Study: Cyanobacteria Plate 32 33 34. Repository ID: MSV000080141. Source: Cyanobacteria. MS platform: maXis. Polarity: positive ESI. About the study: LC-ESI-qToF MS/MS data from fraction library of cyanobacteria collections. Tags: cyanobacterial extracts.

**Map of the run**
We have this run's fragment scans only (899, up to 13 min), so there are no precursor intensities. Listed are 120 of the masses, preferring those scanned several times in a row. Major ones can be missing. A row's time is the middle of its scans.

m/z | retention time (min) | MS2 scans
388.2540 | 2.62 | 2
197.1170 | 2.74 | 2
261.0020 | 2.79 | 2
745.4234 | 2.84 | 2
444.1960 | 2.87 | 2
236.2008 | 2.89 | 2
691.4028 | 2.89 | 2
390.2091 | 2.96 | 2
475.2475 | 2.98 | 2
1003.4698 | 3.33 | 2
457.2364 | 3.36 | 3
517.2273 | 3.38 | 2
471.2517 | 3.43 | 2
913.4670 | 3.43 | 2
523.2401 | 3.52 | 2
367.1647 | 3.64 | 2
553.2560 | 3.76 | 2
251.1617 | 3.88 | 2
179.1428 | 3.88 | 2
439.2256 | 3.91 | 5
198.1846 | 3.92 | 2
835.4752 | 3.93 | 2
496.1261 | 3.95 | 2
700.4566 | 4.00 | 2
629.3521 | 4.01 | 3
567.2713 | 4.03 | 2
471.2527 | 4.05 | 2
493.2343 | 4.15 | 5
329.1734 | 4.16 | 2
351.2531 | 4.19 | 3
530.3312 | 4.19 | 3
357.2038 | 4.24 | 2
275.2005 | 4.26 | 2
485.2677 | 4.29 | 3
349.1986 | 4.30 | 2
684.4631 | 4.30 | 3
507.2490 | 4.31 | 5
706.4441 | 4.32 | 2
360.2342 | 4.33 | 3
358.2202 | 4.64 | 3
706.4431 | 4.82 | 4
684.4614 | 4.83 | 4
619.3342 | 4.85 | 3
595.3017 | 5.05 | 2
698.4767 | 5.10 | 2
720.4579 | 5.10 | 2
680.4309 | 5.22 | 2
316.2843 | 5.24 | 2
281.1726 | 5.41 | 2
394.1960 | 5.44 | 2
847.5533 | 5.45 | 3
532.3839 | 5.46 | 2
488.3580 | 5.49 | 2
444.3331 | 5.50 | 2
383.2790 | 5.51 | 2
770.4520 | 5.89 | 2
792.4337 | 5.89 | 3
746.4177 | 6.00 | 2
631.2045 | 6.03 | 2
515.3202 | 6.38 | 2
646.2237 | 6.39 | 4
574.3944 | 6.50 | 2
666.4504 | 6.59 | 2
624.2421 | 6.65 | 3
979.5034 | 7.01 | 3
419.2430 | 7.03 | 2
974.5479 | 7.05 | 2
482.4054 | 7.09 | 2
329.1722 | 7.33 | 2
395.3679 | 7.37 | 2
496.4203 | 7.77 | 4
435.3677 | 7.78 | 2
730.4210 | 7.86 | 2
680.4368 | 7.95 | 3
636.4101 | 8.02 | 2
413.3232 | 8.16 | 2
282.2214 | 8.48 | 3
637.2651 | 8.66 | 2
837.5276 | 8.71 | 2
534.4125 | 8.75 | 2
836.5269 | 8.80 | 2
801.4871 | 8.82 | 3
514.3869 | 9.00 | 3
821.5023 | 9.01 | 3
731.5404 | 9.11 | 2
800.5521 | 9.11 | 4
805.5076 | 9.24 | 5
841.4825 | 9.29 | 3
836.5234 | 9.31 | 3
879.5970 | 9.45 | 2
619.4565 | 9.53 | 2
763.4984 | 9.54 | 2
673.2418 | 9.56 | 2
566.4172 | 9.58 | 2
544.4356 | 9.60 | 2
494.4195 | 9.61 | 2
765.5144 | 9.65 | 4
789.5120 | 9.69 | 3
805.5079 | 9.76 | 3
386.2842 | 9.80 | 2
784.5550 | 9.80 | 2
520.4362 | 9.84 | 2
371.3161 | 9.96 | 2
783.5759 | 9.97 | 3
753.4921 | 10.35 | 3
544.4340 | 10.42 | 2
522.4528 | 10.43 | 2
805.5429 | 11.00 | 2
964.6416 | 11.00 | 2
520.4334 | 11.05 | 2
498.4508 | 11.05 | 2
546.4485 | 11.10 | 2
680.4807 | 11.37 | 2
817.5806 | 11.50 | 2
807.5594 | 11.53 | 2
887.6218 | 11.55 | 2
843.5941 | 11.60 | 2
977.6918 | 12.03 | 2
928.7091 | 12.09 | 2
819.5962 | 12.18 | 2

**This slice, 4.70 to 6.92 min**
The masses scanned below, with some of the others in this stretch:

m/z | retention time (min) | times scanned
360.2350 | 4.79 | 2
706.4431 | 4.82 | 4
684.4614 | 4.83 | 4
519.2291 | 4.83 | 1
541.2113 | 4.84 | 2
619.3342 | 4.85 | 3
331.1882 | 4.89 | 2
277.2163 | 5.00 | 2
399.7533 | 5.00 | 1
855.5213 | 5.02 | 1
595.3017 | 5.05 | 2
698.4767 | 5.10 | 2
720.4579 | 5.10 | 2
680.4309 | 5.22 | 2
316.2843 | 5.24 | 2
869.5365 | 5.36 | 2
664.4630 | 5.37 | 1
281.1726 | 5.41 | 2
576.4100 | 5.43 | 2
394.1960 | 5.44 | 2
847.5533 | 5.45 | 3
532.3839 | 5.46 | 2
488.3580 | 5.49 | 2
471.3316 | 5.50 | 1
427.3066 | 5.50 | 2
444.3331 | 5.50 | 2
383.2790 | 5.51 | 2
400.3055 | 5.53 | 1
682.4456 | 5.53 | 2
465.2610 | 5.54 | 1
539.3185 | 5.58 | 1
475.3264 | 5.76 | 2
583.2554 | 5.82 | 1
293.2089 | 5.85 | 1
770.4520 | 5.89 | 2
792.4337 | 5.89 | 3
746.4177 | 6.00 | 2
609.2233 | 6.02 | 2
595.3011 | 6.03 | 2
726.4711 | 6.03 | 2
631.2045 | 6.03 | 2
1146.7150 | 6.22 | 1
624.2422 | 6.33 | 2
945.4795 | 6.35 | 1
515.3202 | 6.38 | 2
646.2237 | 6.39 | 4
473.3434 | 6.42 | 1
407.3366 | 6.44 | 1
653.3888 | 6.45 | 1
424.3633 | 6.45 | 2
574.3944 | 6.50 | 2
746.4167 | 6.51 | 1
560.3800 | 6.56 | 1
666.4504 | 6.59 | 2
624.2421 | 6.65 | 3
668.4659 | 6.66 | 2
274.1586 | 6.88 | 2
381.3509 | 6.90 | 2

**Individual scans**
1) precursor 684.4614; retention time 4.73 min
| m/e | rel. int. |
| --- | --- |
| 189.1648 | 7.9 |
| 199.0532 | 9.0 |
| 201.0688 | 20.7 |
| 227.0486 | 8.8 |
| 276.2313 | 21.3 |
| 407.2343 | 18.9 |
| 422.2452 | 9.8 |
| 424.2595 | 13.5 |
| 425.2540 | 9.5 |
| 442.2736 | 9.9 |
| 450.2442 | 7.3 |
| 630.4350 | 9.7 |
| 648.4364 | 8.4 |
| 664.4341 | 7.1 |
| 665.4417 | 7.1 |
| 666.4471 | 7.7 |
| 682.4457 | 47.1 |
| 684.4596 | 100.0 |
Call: Level 4: C37H66NO8P | [M+H]+.
Peaks: 684.4596 C37H67NO8P+ precursor; 666.4471 C37H65NO7P+; 665.4417 C37H64NO7P+•; 648.4364 C37H63NO6P+; 442.2736 C23H41NO5P+; 424.2595 C23H39NO4P+; 422.2452 C23H37NO4P+; 407.2343 C23H36O4P+; 276.2313 C18H30NO+; 189.1648 C14H21+

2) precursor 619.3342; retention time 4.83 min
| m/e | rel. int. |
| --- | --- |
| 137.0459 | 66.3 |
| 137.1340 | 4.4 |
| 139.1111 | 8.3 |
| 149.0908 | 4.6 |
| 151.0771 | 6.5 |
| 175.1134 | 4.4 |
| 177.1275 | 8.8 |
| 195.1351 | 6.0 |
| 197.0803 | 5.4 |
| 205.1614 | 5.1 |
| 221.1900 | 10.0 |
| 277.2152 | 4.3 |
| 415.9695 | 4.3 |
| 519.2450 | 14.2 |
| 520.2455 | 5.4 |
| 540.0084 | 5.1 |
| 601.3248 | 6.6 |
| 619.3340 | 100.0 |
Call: Best formula C30H44F2N8O2S as [M+H]+; not identified further.
Peaks: 619.3340 C30H45F2N8O2S+ precursor; 601.3248 C30H43F2N8OS+; 519.2450 C24H33F2N8OS+; 205.1614 C11H25OS+; 175.1134 C9H16FO2+

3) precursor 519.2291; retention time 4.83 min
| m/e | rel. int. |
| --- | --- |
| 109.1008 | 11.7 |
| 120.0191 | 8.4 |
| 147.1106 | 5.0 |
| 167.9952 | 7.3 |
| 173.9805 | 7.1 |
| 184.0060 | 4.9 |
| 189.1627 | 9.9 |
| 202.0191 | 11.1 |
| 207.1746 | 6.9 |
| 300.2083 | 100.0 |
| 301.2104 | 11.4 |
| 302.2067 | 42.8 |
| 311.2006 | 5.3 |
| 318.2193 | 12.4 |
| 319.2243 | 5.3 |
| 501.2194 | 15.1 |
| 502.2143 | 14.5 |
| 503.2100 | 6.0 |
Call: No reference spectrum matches. Formula candidates: C28H36N2NaO4S+ 0.12. Precursor loses H2O to 501.2194. Small ions: 109.1008 C8H13+.

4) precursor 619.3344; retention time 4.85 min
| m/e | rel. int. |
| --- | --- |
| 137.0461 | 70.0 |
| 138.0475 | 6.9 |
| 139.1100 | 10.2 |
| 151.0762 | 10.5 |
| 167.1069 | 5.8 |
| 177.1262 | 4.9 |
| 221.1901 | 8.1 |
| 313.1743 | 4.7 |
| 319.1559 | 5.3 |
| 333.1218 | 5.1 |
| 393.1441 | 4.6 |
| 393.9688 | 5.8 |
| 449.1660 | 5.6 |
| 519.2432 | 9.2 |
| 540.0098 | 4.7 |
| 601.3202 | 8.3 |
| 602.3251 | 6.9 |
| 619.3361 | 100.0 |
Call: Formula C33H40F2N8O2 ([M+H]+), rings plus double bonds: 17. No structure assigned.
Peaks: 619.3361 C33H41F2N8O2+ precursor; 601.3202 C33H39F2N8O+; 519.2432 C27H29F2N8O+; 449.1660 C22H19F2N8O+; 393.1441 C20H18FN6O2+; 313.1743 C21H23F2+; 167.1069 C10H15O2+; 151.0762 C9H11O2+

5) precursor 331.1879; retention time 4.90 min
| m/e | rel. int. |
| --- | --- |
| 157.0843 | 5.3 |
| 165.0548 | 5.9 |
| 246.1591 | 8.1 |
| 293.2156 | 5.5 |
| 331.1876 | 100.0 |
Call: Ion formula C18H28NaO4+; adduct and structure open.
Peaks: 331.1876 C18H28NaO4+ precursor; 165.0548 C9H9O3+; 157.0843 C6H14NaO3+

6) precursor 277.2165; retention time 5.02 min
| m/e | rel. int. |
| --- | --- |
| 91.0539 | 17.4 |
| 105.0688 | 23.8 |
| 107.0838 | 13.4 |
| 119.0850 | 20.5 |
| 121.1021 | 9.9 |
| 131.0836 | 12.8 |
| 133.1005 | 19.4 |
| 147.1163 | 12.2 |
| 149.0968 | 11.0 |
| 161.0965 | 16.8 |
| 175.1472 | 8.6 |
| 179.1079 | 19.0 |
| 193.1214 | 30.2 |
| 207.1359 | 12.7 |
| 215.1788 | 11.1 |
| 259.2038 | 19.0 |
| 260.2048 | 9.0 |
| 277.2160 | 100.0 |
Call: Ion formula C18H29O2+; adduct and structure open.
Peaks: 277.2160 C18H29O2+ precursor; 259.2038 C18H27O+; 215.1788 C16H23+; 193.1214 C12H17O2+; 175.1472 C13H19+; 161.0965 C11H13O+; 149.0968 C10H13O+; 147.1163 C11H15+; 133.1005 C10H13+; 121.1021 C9H13+; 119.0850 C9H11+; 105.0688 C8H9+; 91.0539 C7H7+

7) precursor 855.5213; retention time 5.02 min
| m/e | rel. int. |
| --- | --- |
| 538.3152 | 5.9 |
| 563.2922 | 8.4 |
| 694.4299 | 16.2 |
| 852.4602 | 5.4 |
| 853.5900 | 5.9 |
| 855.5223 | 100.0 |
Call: Ion C43H72N6NaO10+, likely [M+Na]+ of C43H72N6O10; structure open. This ion alone may not settle the call.

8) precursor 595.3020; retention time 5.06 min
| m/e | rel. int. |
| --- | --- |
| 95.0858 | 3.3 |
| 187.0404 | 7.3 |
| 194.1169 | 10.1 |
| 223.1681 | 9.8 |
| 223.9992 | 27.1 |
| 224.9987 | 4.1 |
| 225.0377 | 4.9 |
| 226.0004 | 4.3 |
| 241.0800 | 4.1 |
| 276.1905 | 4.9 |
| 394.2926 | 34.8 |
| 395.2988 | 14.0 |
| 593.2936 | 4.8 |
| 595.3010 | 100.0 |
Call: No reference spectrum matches. Formula candidates: C28H48N2NaO8S+ 0.08. Small ions: 95.0858 C7H11+.

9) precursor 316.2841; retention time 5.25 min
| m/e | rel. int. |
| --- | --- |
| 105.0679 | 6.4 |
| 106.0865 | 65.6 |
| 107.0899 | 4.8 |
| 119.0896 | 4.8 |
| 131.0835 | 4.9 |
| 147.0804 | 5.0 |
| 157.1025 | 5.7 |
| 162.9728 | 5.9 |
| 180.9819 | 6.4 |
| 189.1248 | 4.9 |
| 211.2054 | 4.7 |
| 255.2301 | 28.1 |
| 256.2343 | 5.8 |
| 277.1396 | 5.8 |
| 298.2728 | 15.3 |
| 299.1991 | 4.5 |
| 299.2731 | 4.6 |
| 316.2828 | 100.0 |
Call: [M+H]+ of C18H37NO3; a weak lead is N,N-bis(2-hydroxyethyl)tetradecanamide, CCCCCCCCCCCCCC(=O)N(CCO)CCO or something close to it.
Peaks: 316.2828 C18H38NO3+ precursor; 298.2728 C18H36NO2+; 255.2301 C16H31O2+; 211.2054 C14H27O+; 106.0865 C4H12NO2+

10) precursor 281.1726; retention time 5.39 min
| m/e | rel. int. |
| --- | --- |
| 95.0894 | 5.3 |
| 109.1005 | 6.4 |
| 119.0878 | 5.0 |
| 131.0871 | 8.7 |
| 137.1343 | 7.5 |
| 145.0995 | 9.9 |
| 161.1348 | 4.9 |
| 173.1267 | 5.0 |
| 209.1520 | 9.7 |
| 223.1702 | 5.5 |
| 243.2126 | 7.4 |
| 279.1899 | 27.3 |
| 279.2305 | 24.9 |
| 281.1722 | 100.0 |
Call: Ion formula probably C14H26NaO4+. This spectrum alone may not be enough to confirm it.

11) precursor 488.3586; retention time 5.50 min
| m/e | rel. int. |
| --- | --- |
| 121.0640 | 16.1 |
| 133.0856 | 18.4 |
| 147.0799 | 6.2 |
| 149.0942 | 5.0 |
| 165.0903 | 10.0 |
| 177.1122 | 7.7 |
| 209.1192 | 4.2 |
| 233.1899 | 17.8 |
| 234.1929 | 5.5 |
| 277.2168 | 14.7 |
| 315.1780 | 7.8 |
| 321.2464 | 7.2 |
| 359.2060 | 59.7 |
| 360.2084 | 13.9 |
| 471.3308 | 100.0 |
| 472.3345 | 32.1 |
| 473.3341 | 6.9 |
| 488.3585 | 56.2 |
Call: Likely CC(C)(C)CC(C)(C)c1ccc(OCCOCCOCCOCCOCCOCCO)cc1 (C26H46O7, [M+NH4]+). Class: Benzene and substituted derivatives.
Candidates for C26H46O7 [M+NH4]+, with the chance of each: 75% CC(C)(C)CC(C)(C)c1ccc(OCCOCCOCCOCCOCCOCCO)cc1; 25% none of these
Peaks: 488.3585 C26H50NO7+ precursor; 471.3308 C26H47O7+; 359.2060 C18H31O7+ from *c1ccc(OCCOCCOCCOCCOCCOCCO)cc1; 315.1780 C16H27O6+; 233.1899 C16H25O+ from *CCOc1ccc(C(C)(C)CC(C)(C)C)cc1; 165.0903 C10H13O2+; 147.0799 C10H11O+; 121.0640 C8H9O+

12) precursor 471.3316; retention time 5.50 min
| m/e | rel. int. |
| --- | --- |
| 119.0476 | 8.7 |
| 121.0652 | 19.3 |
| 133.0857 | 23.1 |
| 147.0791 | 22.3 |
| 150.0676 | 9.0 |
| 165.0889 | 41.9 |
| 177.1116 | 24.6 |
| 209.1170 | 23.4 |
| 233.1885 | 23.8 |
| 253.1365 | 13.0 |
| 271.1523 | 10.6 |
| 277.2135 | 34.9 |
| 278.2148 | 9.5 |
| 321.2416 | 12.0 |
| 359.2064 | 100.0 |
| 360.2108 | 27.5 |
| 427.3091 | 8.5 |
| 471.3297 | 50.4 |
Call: Elutes with scan 11, and the two masses fit one molecule, C26H46O7, as [M+NH4]+ there and [M+H]+ here. Tentatively CC(C)(C)CC(C)(C)c1ccc(OCCOCCOCCOCCOCCOCCO)cc1 (C26H46O7, [M+H]+). Class: Benzene and substituted derivatives.
Candidates for C26H46O7 [M+H]+, with the chance of each: 59% CC(C)(C)CC(C)(C)c1ccc(OCCOCCOCCOCCOCCOCCO)cc1; 41% none of these
Peaks: 471.3297 C26H47O7+ precursor; 359.2064 C18H31O7+; 321.2416 C20H33O3+; 271.1523 C14H23O5+; 233.1885 C16H25O+; 209.1170 C12H17O3+; 121.0652 C8H9O+

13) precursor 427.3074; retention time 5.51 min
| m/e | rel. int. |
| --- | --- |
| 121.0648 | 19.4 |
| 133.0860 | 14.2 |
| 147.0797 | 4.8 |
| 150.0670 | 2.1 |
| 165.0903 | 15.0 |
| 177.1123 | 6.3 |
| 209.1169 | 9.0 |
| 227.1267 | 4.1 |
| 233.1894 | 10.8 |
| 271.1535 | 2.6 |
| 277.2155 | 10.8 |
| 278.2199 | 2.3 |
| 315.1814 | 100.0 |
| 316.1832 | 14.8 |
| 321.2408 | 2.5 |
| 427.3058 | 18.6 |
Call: Likely CC(C)(C)CC(C)(C)c1ccc(OCCOCCOCCOCCOCCO)cc1 (C24H42O6, [M+H]+). Class: Benzene and substituted derivatives.
Candidates for C24H42O6 [M+H]+, with the chance of each: 73% CC(C)(C)CC(C)(C)c1ccc(OCCOCCOCCOCCOCCO)cc1; 27% none of these
Peaks: 427.3058 C24H43O6+ precursor; 315.1814 C16H27O6+ from *c1ccc(OCCOCCOCCOCCOCCO)cc1; 277.2155 C18H29O2+ from *CCOCCOc1ccc(C(C)(C)CC(C)(C)C)cc1; 233.1894 C16H25O+ from *CCOc1ccc(C(C)(C)CC(C)(C)C)cc1; 227.1267 C12H19O4+; 209.1169 C12H17O3+; 165.0903 C10H13O2+; 147.0797 C10H11O+; 121.0648 C8H9O+

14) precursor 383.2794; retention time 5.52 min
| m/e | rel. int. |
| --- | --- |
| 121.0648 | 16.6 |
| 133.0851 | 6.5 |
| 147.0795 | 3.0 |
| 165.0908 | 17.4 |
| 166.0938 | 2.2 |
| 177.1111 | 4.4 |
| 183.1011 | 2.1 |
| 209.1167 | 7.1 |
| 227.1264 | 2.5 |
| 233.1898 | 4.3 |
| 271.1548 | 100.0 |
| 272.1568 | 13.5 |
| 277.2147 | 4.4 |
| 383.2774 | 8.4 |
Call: Likely Triton X-45(n=4), CC(C)(C)CC(C)(C)c1ccc(OCCOCCOCCOCCO)cc1 (C22H38O5, [M+H]+). Class: Benzene and substituted derivatives.
Candidates for C22H38O5 [M+H]+, with the chance of each: 72% Triton X-45(n=4), CC(C)(C)CC(C)(C)c1ccc(OCCOCCOCCOCCO)cc1; 28% none of these
Peaks: 383.2774 C22H39O5+ precursor; 277.2147 C18H29O2+ from *CCOCCOc1ccc(C(C)(C)CC(C)(C)C)cc1; 271.1548 C14H23O5+ from *c1ccc(OCCOCCOCCOCCO)cc1; 233.1898 C16H25O+ from *CCOc1ccc(C(C)(C)CC(C)(C)C)cc1; 209.1167 C12H17O3+; 165.0908 C10H13O2+; 121.0648 C8H9O+

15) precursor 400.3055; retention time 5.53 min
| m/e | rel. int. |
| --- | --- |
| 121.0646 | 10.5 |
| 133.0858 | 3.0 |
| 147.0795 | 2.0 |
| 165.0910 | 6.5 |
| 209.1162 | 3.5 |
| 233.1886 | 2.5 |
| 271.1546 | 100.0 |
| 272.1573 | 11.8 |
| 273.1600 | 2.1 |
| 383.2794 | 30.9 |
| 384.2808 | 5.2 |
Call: Elutes with scan 14, and together they fit one molecule, C22H38O5, as [M+H]+ there and [M+NH4]+ here. Tentatively Triton X-45(n=4), CC(C)(C)CC(C)(C)c1ccc(OCCOCCOCCOCCO)cc1 (C22H38O5, [M+NH4]+).
Candidates for C22H38O5 [M+NH4]+, with the chance of each: 68% Triton X-45(n=4), CC(C)(C)CC(C)(C)c1ccc(OCCOCCOCCOCCO)cc1; 3% CCCCCC(C)(C)c1ccc(OCCOCCOCCOCCO)cc1; 29% none of these
Peaks: 383.2794 C22H39O5+; 271.1546 C14H23O5+; 165.0910 C10H13O2+; 121.0646 C8H9O+

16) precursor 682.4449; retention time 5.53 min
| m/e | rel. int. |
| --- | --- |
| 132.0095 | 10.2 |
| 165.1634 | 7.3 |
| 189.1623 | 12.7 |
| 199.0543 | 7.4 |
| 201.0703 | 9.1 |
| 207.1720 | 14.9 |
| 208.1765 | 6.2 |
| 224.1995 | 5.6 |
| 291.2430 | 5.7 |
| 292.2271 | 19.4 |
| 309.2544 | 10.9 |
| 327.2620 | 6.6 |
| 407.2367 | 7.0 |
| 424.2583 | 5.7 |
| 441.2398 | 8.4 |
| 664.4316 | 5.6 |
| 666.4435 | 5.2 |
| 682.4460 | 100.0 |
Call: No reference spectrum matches. Formula: undetermined. Precursor loses H2O to 664.4316. Small ions: 165.1634 C12H21+.

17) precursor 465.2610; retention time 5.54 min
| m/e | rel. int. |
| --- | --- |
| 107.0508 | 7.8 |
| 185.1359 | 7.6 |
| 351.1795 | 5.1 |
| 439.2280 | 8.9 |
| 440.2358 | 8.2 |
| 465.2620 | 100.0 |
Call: Appears at about the same time as scan 13, and together they fit one molecule, C24H42O6, as [M+H]+ there and [M+K]+ here. The ion is then C24H42KO6+.

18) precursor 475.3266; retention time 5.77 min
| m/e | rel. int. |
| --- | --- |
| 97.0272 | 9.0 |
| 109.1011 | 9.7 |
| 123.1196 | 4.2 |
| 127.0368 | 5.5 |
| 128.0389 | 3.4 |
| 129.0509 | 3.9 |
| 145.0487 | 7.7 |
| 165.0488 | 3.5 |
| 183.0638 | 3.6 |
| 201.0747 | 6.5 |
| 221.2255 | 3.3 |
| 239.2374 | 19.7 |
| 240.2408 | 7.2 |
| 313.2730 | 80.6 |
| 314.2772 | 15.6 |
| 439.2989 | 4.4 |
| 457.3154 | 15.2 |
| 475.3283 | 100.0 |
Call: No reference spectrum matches. Formula: undetermined. Precursor loses H2O to 457.3154, C6H10O5 to 313.2730. Small ions: 109.1011 C8H13+.

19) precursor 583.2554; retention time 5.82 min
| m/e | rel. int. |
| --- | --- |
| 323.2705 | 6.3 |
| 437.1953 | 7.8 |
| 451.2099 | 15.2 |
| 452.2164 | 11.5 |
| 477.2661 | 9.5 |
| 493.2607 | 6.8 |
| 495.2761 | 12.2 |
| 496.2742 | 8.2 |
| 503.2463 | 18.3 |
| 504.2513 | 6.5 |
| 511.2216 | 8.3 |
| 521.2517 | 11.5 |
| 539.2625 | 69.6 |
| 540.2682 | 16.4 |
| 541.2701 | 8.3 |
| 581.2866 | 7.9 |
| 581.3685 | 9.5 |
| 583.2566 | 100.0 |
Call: Ion formula probably C33H35N4O6+.
Peaks: 583.2566 C33H35N4O6+ precursor; 539.2625 C32H35N4O4+; 511.2216 C31H31N2O5+; 503.2463 C32H31N4O2+; 495.2761 C31H35N4O2+; 493.2607 C31H33N4O2+; 477.2661 C31H33N4O+; 452.2164 C25H30N3O5+

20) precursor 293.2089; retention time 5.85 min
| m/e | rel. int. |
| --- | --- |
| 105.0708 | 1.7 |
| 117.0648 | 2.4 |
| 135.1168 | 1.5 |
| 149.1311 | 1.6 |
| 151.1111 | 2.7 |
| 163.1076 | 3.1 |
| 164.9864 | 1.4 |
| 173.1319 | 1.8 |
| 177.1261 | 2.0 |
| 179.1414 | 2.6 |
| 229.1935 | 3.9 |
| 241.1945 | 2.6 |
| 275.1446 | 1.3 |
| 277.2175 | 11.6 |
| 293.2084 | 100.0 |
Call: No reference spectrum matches. Formula: undetermined. Precursor loses CH2O2 + H2O to 229.1935. Small ions: 173.1319 C13H17+.

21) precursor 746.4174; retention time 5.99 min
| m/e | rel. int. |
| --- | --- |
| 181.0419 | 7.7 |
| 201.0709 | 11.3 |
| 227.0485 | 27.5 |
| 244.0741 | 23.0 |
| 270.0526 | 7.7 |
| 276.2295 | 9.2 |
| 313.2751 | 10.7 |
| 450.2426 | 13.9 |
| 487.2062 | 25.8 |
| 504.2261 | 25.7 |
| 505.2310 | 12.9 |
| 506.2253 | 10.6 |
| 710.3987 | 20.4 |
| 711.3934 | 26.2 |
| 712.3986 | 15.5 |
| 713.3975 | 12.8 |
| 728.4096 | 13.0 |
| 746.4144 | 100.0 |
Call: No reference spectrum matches. Formula: undetermined. Precursor loses 2 H2O to 710.3987.

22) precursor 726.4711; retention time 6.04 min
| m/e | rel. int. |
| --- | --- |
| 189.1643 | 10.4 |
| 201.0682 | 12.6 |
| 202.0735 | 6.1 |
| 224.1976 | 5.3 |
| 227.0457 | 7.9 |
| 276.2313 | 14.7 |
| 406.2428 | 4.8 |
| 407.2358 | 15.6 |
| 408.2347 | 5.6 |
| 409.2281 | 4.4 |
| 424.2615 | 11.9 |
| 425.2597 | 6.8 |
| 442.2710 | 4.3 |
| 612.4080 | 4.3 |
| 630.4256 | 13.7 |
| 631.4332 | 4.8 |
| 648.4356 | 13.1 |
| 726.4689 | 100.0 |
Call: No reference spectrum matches. Formula: undetermined.

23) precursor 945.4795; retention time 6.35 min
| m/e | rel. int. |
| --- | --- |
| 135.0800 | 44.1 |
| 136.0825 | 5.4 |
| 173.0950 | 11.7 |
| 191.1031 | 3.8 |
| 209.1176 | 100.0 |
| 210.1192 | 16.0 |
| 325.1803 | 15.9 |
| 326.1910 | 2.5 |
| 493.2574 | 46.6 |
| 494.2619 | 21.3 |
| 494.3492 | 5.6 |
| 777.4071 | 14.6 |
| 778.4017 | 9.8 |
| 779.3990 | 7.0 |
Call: Ion C57H69O12+, likely [M+H]+ of C57H68O12; structure open. Class: Benzene and substituted derivatives.
Candidates for C57H68O12 [M+H]+, with the chance of each: 19% CC(C)(c1ccc(OCC(O)CO)cc1)c1ccc(OCC(O)COc2ccc(C(C)(C)c3ccc(OCC(O)COc4ccc(C(C)(C)c5ccc(OCC(O)CO)cc5)cc4)cc3)cc2)cc1 (in silico); 3% CC(C)(c1ccc(O)cc1)c1ccc(OCC(O)COCC(O)COc2ccc(C(C)(C)c3ccc(OCC(O)COc4ccc(C(C)(C)c5ccc(OCC(O)CO)cc5)cc4)cc3)cc2)cc1 (in silico); 78% none of these
Peaks: 493.2574 C30H37O6+; 325.1803 C21H25O3+; 209.1176 C12H17O3+; 173.0950 C12H13O+; 135.0800 C9H11O+

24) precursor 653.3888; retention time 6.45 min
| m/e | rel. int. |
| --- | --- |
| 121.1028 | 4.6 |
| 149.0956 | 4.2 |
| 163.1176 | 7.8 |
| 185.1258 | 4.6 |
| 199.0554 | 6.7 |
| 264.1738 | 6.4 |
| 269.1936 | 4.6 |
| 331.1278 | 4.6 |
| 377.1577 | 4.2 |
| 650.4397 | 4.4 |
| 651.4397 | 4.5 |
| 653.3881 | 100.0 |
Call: Ion formula C33H58NaO11+; adduct and structure open. This ion alone may not settle the call.

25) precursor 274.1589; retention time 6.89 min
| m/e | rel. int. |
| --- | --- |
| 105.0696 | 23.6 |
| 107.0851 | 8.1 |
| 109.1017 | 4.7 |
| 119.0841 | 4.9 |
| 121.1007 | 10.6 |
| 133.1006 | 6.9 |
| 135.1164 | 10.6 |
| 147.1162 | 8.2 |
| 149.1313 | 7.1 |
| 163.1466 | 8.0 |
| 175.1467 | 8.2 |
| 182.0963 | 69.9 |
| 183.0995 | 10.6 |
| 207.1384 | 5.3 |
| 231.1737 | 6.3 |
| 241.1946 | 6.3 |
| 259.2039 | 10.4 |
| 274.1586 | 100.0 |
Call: Ion C20H20N+, likely [M+H]+ of C20H19N; structure open. Class: Benzene and substituted derivatives.
Peaks: 274.1586 C20H20N+ precursor; 182.0963 C13H12N+; 147.1162 C11H15+; 135.1164 C10H15+; 133.1006 C10H13+; 121.1007 C9H13+; 109.1017 C8H13+; 107.0851 C8H11+; 105.0696 C8H9+

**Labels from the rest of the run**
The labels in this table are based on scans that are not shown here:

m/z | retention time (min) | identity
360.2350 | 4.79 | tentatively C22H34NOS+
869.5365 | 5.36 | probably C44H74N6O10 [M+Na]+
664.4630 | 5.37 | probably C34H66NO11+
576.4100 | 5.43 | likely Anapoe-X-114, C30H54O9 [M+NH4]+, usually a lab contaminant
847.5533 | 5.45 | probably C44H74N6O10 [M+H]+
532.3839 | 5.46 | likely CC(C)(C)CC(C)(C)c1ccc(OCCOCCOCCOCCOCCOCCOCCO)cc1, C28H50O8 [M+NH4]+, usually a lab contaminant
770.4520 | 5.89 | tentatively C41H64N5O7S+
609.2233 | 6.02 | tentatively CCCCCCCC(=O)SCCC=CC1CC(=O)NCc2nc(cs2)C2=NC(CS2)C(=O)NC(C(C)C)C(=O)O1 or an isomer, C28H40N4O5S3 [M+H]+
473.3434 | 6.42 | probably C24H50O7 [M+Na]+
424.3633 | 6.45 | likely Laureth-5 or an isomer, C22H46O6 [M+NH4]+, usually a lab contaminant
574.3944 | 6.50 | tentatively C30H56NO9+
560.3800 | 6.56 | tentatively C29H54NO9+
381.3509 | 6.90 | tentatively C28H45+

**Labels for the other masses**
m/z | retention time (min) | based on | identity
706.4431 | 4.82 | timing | probably [M+Na]+ of the molecule that gives 684.4614 (C37H66NO8P)
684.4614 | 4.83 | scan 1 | probably C37H66NO8P [M+H]+
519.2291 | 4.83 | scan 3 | no label
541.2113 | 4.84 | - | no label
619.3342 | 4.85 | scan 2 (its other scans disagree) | probably C30H44F2N8O2S [M+H]+
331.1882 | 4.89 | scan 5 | C18H28NaO4+
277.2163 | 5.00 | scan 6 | C18H29O2+
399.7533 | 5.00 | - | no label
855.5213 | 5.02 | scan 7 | probably C43H72N6O10 [M+Na]+
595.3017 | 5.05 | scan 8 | no label
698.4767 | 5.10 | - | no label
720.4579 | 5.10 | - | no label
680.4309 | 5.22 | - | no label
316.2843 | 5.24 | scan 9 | tentatively N,N-bis(2-hydroxyethyl)tetradecanamide or an isomer, C18H37NO3 [M+H]+, usually a lab contaminant
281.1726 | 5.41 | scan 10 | tentatively C14H26NaO4+
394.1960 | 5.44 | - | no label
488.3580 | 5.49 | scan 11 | likely CC(C)(C)CC(C)(C)c1ccc(OCCOCCOCCOCCOCCOCCO)cc1, C26H46O7 [M+NH4]+, usually a lab contaminant
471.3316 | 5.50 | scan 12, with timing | probably [M+H]+ of the molecule that gives 488.3580 (C26H46O7), usually a lab contaminant
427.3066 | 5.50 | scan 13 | likely CC(C)(C)CC(C)(C)c1ccc(OCCOCCOCCOCCOCCO)cc1, C24H42O6 [M+H]+, usually a lab contaminant
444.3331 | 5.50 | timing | probably [M+NH4]+ of the molecule that gives 427.3066 (likely CC(C)(C)CC(C)(C)c1ccc(OCCOCCOCCOCCOCCO)cc1), usually a lab contaminant
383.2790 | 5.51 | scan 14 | likely Triton X-45(n=4), C22H38O5 [M+H]+, usually a lab contaminant
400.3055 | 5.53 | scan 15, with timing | probably [M+NH4]+ of the molecule that gives 383.2790 (likely Triton X-45(n=4)), usually a lab contaminant
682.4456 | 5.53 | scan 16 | no label
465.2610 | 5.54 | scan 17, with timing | probably [M+K]+ of the molecule that gives 427.3066 (likely CC(C)(C)CC(C)(C)c1ccc(OCCOCCOCCOCCOCCO)cc1), usually a lab contaminant
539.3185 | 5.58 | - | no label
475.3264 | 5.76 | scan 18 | no label
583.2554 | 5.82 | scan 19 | tentatively C33H35N4O6+
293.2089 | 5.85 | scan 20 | no label
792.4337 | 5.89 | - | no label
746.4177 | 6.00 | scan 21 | no label
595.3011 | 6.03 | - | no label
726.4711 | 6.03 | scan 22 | no label
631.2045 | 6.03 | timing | probably [M+Na]+ of the molecule that gives 609.2233 (C28H40N4O5S3)
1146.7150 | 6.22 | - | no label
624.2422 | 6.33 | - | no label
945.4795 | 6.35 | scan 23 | probably C57H68O12 [M+H]+
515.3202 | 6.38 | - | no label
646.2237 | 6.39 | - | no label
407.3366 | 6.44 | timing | probably [M+H]+ of the molecule that gives 424.3633 (likely Laureth-5 or an isomer), usually a lab contaminant
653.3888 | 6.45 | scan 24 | probably C33H58NaO11+
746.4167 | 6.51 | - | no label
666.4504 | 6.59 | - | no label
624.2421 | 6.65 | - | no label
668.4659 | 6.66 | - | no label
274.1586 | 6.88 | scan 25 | probably C20H19N [M+H]+

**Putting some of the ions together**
- At 4.83 min, 2 masses probably come from one molecule, C37H66NO8P: 684.4614 [M+H]+ and 706.4431 [M+Na]+.
- At 5.49 min, 2 masses probably come from one molecule, likely CC(C)(C)CC(C)(C)c1ccc(OCCOCCOCCOCCOCCOCCO)cc1 (C26H46O7), usually a lab contaminant: 488.3580 [M+NH4]+ and 471.3316 [M+H]+.
- At 5.50 min, 3 masses probably come from one molecule, likely CC(C)(C)CC(C)(C)c1ccc(OCCOCCOCCOCCOCCO)cc1 (C24H42O6), usually a lab contaminant: 427.3066 [M+H]+, 444.3331 [M+NH4]+ and 465.2610 [M+K]+.
- At 5.51 min, 2 masses probably come from one molecule, likely Triton X-45(n=4) (C22H38O5), usually a lab contaminant: 383.2790 [M+H]+ and 400.3055 [M+NH4]+.
- At 6.02 min, 2 masses probably come from one molecule, tentatively CCCCCCCC(=O)SCCC=CC1CC(=O)NCc2nc(cs2)C2=NC(CS2)C(=O)NC(C(C)C)C(=O)O1 or an isomer (C28H40N4O5S3): 609.2233 [M+H]+ and 631.2045 [M+Na]+.
- At 6.45 min, 2 masses probably come from one molecule, likely Laureth-5 or an isomer (C22H46O6), usually a lab contaminant: 424.3633 [M+NH4]+ and 407.3366 [M+H]+.